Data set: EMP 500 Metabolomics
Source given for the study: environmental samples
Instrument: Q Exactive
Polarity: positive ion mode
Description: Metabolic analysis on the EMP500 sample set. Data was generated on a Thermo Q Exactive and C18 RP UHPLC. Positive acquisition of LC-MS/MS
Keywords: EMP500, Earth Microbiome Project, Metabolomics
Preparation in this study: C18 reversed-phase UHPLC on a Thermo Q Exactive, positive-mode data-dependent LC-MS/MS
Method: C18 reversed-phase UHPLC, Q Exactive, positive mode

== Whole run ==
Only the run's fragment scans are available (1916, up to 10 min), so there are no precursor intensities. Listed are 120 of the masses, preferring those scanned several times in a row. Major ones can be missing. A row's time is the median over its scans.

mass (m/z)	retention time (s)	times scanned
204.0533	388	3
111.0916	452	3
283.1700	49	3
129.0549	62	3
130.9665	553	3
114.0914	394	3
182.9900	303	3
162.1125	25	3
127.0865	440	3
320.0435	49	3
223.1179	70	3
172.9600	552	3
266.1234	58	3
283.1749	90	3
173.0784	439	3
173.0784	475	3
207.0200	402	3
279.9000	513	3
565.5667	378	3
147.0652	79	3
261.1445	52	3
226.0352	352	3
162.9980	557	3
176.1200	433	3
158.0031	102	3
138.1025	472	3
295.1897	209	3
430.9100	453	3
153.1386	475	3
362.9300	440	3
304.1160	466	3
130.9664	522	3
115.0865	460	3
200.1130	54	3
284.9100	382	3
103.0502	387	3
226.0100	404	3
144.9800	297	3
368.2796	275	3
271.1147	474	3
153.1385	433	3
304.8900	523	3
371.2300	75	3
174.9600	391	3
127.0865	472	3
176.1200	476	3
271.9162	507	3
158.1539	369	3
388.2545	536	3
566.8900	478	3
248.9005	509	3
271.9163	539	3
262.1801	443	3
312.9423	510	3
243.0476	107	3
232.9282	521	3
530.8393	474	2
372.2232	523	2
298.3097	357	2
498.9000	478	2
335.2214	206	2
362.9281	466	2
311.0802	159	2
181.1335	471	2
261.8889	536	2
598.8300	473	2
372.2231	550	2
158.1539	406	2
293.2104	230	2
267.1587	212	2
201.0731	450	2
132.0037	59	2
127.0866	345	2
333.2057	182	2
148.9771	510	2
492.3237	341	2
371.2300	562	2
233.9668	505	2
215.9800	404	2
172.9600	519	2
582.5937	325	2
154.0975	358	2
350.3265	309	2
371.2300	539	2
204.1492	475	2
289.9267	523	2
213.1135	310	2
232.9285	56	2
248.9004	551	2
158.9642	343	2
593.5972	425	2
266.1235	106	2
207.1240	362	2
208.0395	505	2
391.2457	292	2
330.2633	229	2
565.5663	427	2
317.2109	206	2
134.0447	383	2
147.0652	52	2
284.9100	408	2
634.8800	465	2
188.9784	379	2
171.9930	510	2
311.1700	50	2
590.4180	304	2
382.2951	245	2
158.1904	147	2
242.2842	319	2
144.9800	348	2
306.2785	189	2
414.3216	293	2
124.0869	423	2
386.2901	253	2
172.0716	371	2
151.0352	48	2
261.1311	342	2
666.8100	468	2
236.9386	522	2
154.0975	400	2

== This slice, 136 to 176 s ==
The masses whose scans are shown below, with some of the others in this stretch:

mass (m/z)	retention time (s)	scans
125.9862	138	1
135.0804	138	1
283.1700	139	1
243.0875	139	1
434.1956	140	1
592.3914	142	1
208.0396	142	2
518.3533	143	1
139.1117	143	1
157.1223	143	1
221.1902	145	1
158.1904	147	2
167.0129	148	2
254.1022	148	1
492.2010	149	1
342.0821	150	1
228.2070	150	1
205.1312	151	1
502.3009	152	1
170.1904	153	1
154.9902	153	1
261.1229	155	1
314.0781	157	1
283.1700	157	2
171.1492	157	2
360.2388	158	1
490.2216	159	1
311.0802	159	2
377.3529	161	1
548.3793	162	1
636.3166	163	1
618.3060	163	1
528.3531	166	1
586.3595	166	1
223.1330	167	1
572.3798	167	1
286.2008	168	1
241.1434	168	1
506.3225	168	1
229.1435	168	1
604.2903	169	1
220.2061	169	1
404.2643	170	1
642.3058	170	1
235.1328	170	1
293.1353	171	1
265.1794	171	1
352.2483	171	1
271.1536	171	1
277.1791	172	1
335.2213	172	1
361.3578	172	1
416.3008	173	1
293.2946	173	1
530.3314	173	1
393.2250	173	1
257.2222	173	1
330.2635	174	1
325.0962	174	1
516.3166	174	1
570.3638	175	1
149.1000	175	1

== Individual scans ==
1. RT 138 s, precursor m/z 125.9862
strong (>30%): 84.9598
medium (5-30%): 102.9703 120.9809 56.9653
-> Likely calcium adduct ion: CaC3H4NO2+.

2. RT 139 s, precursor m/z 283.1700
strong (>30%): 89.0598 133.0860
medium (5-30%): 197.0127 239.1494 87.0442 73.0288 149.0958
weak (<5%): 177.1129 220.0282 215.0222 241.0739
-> Fragments with one fitting formula: 133.0860 C6H13O3+, 89.0598 C4H9O2+, 87.0442 C4H7O2+, 73.0288 C3H5O2+.

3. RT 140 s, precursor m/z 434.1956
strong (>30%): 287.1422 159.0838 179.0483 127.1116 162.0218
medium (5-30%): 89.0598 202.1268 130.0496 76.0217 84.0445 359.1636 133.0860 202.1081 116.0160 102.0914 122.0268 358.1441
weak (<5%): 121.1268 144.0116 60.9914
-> C18H32N3O7S+; most likely C18H31N3O7S as [M+H]+. No structure assigned.
Ranked candidates for C18H31N3O7S [M+H]+:
CCCCCC(=O)CCSCC(NC(=O)CCC(N)C(=O)O)C(=O)NCC(=O)O (in silico): 21%
other: 79%

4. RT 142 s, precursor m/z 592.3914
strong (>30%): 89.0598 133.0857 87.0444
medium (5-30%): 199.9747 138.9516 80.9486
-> Fragments: 133.0857 C6H13O3+, 89.0598 C4H9O2+, 87.0444 C4H7O2+. C26H58NO13+; most likely C26H54O13 as [M+NH4]+. No structure assigned. Class: Organooxygen compounds.
Ranked candidates for C26H54O13 [M+NH4]+:
CCOCCOCCOCCOCCOCCOCCOCCOCCOCCOCCOCCOCCO: 16%
OCCOCCOCCOCCOCCOCCCCOCCOCCOCCOCCOCCOCCO: 9%
other: 75%

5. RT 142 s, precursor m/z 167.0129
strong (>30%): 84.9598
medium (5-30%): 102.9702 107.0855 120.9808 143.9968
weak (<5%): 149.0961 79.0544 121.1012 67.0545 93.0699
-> Reads as inorganic or metal-containing ion.

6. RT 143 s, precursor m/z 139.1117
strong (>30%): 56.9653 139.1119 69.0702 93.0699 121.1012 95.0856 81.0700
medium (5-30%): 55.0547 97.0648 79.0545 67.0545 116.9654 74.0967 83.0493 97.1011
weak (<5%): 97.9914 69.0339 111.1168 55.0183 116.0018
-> Mass differences fit H2O to 121.1012, C3H6 to 97.0648, C2H6O to 93.0699. The ion is C9H15O+.
Ranked candidates:
Trans,cis-2,6-Nonadienal, CCC=CCCC=CC=O as [M+H]+: 10%
4-Hydroxynonenal, CCCCCC(O)C=CC=O as [M+H-H2O]+: 5%
2-prop-2-enylcyclohexan-1-one, C=CCC1CCCCC1=O as [M+H]+: 3%
other: 82%

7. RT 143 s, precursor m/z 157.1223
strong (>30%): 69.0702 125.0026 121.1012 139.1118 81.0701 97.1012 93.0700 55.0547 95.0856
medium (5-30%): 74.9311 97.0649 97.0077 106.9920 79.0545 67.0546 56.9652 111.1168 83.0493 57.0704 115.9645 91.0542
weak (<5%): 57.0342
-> Mass differences fit H2O to 139.1118, 2 H2O to 121.1012, CH2O2 to 111.1168, C2H4O2 to 97.1012. [M+H]+ of C9H16O2; a weak lead is Delta-nonalactone, CCCCC1CCCC(=O)O1 or something close to it. Class: Lactones.
Ranked candidates for C9H16O2 [M+H]+:
Delta-nonalactone, CCCCC1CCCC(=O)O1: 28%
-Nonanolactone, CCCCCC1CCC(=O)O1: 14%
3-Methyl-4-octanolide, CCCCC1OC(=O)CC1C: 5%
4-Hydroxynonenal, CCCCCC(O)C=CC=O: 3%
other: 50%

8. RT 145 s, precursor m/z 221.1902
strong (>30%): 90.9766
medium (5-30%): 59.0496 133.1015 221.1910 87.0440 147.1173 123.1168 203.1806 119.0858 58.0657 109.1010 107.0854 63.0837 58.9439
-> Mass differences fit H2O to 203.1806. Fragments: 147.1173 C11H15+, 133.1015 C10H13+, 123.1168 C9H15+, 59.0496 C3H7O+. The ion is C15H25O+. Much of the strong signal is not assigned to this ion.

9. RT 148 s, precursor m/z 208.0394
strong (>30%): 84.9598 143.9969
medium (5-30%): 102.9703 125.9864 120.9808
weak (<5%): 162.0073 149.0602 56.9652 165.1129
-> Likely calcium adduct ion: CaC7H10N3O2+.

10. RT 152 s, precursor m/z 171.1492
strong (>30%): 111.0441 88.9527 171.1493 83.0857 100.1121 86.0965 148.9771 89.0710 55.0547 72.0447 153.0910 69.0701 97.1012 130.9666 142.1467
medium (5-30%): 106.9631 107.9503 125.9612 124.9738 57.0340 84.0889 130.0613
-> C9H19N2O+; most likely C9H18N2O as [M+H]+. No structure assigned.

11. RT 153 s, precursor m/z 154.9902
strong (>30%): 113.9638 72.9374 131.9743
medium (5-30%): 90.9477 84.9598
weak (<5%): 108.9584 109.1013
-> Reads as inorganic or metal-containing ion.

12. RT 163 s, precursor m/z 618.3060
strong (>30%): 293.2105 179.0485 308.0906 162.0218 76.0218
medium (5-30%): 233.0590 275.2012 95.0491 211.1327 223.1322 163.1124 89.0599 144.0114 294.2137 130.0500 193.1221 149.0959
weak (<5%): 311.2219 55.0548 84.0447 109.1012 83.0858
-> C28H48N3O10S+; most likely C28H47N3O10S as [M+H]+. No structure assigned. Class: Carboxylic acids and derivatives.

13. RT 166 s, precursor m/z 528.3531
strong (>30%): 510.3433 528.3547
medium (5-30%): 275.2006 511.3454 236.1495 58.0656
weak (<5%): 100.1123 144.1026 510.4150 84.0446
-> Formula C28H49NO8 ([M+H]+), rings plus double bonds: 5. No structure assigned.

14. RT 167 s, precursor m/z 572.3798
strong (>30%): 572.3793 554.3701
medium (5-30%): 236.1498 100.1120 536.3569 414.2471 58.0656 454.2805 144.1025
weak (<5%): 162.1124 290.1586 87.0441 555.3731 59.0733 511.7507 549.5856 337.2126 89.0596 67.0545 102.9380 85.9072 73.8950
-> Peaks explained: 554.3701 C30H52NO8+, 236.1498 C10H22NO5+, 100.1120 C6H14N+. Best ion formula, uncertain: C30H54NO9+.

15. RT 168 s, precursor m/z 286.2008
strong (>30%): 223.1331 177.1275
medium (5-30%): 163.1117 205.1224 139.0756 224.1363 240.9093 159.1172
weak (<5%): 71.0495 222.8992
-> C15H28NO4+; most likely C15H24O4 as [M+NH4]+. No structure assigned.

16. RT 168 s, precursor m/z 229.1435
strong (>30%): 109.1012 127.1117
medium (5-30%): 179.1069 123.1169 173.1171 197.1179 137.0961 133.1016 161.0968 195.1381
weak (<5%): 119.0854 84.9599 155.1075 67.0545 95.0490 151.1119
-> C12H21O4+; most likely C12H20O4 as [M+H]+. No structure assigned.

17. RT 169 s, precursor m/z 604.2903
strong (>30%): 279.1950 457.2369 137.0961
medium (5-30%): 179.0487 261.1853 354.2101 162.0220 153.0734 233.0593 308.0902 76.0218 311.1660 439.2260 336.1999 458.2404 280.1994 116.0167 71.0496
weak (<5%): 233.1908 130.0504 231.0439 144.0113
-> Fragments with one fitting formula: 137.0961 C9H13O+, 71.0496 C4H7O+.

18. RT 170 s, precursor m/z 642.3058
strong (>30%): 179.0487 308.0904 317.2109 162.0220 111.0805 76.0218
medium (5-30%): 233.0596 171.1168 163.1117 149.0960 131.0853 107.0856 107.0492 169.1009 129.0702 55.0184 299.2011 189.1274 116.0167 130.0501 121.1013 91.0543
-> The ion is C30H48N3O10S+. Class: Carboxylic acids and derivatives.

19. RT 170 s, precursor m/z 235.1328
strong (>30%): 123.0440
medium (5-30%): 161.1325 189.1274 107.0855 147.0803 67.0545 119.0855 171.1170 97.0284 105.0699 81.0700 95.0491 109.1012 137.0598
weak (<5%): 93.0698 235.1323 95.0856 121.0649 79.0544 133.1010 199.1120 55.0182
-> The ion is C14H19O3+.

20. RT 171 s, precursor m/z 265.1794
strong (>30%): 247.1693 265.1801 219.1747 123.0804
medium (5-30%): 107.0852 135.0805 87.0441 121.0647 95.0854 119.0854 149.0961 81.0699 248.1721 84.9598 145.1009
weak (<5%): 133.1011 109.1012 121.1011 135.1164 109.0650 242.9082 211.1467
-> The ion is C16H25O3+.

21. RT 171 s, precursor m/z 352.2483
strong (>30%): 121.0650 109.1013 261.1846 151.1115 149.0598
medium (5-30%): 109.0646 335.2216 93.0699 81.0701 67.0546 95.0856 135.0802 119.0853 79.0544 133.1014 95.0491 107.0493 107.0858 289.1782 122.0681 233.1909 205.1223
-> C20H34NO4+; most likely C20H30O4 as [M+NH4]+. No structure assigned.

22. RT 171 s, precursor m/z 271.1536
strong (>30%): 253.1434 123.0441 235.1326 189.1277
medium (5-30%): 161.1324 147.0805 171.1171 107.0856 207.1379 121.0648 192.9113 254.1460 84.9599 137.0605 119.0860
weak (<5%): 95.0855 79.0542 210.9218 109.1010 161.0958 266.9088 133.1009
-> The ion is C14H23O5+.

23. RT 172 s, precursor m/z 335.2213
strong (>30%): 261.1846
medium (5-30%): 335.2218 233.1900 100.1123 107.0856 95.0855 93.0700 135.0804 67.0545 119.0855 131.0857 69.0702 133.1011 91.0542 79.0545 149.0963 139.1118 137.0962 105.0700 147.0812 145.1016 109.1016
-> Comes out with scan 21, and together they fit one molecule, C20H30O4, as [M+NH4]+ there and [M+H]+ here. So this ion is probably C20H31O4+.

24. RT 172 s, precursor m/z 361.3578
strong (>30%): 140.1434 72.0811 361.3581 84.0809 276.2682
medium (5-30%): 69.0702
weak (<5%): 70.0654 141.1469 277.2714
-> C24H45N2+; most likely C24H44N2 as [M+H]+. No structure assigned.

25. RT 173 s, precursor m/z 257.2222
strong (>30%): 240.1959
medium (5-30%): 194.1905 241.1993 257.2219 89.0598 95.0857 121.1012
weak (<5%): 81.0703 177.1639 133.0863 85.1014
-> Fragment formulas: 240.1959 C14H26NO2+, 194.1905 C13H24N+, 121.1012 C9H13+, 95.0857 C7H11+, 81.0703 C6H9+. Best ion formula, uncertain: C14H29N2O2+.

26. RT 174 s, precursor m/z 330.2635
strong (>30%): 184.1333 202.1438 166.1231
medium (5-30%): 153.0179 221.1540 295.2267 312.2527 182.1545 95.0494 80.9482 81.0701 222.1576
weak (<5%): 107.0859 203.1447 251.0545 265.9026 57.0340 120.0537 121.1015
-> C18H36NO4+; most likely C18H35NO4 as [M+H]+. No structure assigned.

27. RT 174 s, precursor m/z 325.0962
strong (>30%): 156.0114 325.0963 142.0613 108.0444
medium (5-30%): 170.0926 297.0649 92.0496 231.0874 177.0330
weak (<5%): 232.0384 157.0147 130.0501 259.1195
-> Level 3: related to the [M+H]+ ion of sulfacytine, CCn1ccc(NS(=O)(=O)c2ccc(N)cc2)nc1=O, with +CH2O (+30.0106 Da). Ion C13H17N4O4S+, neutral C13H16N4O4S. The formula is firmer than the structure.

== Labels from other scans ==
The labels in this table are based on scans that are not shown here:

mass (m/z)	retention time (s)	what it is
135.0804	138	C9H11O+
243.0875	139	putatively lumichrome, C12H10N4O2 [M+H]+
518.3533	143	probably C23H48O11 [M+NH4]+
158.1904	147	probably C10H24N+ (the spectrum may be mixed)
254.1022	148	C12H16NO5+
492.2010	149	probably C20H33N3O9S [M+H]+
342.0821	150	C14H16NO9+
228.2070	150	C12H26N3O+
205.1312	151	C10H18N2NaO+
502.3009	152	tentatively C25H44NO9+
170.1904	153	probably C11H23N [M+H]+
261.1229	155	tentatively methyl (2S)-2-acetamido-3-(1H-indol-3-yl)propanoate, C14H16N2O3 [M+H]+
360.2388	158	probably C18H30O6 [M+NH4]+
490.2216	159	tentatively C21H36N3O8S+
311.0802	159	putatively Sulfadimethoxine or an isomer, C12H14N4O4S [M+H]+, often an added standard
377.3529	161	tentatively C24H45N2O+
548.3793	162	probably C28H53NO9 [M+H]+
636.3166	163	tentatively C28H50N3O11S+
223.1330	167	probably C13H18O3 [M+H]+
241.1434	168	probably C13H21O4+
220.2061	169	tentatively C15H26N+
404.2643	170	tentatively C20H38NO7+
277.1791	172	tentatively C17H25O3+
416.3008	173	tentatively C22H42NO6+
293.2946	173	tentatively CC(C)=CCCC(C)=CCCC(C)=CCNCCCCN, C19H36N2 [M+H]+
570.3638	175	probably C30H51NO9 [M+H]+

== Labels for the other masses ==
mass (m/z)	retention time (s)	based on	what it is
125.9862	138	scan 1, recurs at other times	probably a calcium adduct ion (perhaps background, or a peak's tail)
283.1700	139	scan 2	not assigned
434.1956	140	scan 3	probably C18H31N3O7S [M+H]+
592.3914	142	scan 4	probably C26H54O13 [M+NH4]+, in a PEG-type series, so probably a contaminant
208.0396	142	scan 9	probably a calcium adduct ion
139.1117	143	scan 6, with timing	probably [M+H-H2O]+ of the molecule that gives 157.1223 (tentatively Delta-nonalactone or an isomer)
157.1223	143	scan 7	tentatively Delta-nonalactone or an isomer, C9H16O2 [M+H]+
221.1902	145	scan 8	probably C15H25O+ (the spectrum may be mixed)
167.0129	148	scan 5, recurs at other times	probably an inorganic or metal-containing ion (perhaps background, or a peak's tail)
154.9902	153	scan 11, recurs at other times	probably an inorganic or metal-containing ion (perhaps background, or a peak's tail)
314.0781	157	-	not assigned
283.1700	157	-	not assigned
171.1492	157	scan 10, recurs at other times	probably C9H18N2O [M+H]+ (perhaps background, or a peak's tail)
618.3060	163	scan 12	probably C28H47N3O10S [M+H]+
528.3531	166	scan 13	probably C28H49NO8 [M+H]+
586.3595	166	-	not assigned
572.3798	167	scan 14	tentatively C30H54NO9+
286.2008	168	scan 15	probably C15H24O4 [M+NH4]+
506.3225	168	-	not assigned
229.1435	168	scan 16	probably C12H20O4 [M+H]+
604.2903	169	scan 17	not assigned
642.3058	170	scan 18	C30H48N3O10S+
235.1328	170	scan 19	C14H19O3+
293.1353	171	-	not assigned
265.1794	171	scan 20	C16H25O3+
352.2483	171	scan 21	probably C20H30O4 [M+NH4]+
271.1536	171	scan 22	C14H23O5+
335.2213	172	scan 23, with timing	probably [M+H]+ of the molecule that gives 352.2483 (C20H30O4)
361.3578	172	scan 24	probably C24H44N2 [M+H]+
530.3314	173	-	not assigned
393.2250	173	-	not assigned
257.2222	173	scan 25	tentatively C14H29N2O2+
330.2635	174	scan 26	probably C18H35NO4 [M+H]+
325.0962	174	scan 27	probably C13H16N4O4S [M+H]+
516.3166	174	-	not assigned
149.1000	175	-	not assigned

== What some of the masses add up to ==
- At 143 s, 2 masses probably come from one molecule, tentatively Delta-nonalactone or an isomer (C9H16O2): 157.1223 [M+H]+ and 139.1117 [M+H-H2O]+.
- At 171 s, 2 masses probably come from one molecule, C20H30O4: 352.2483 [M+NH4]+ and 335.2213 [M+H]+.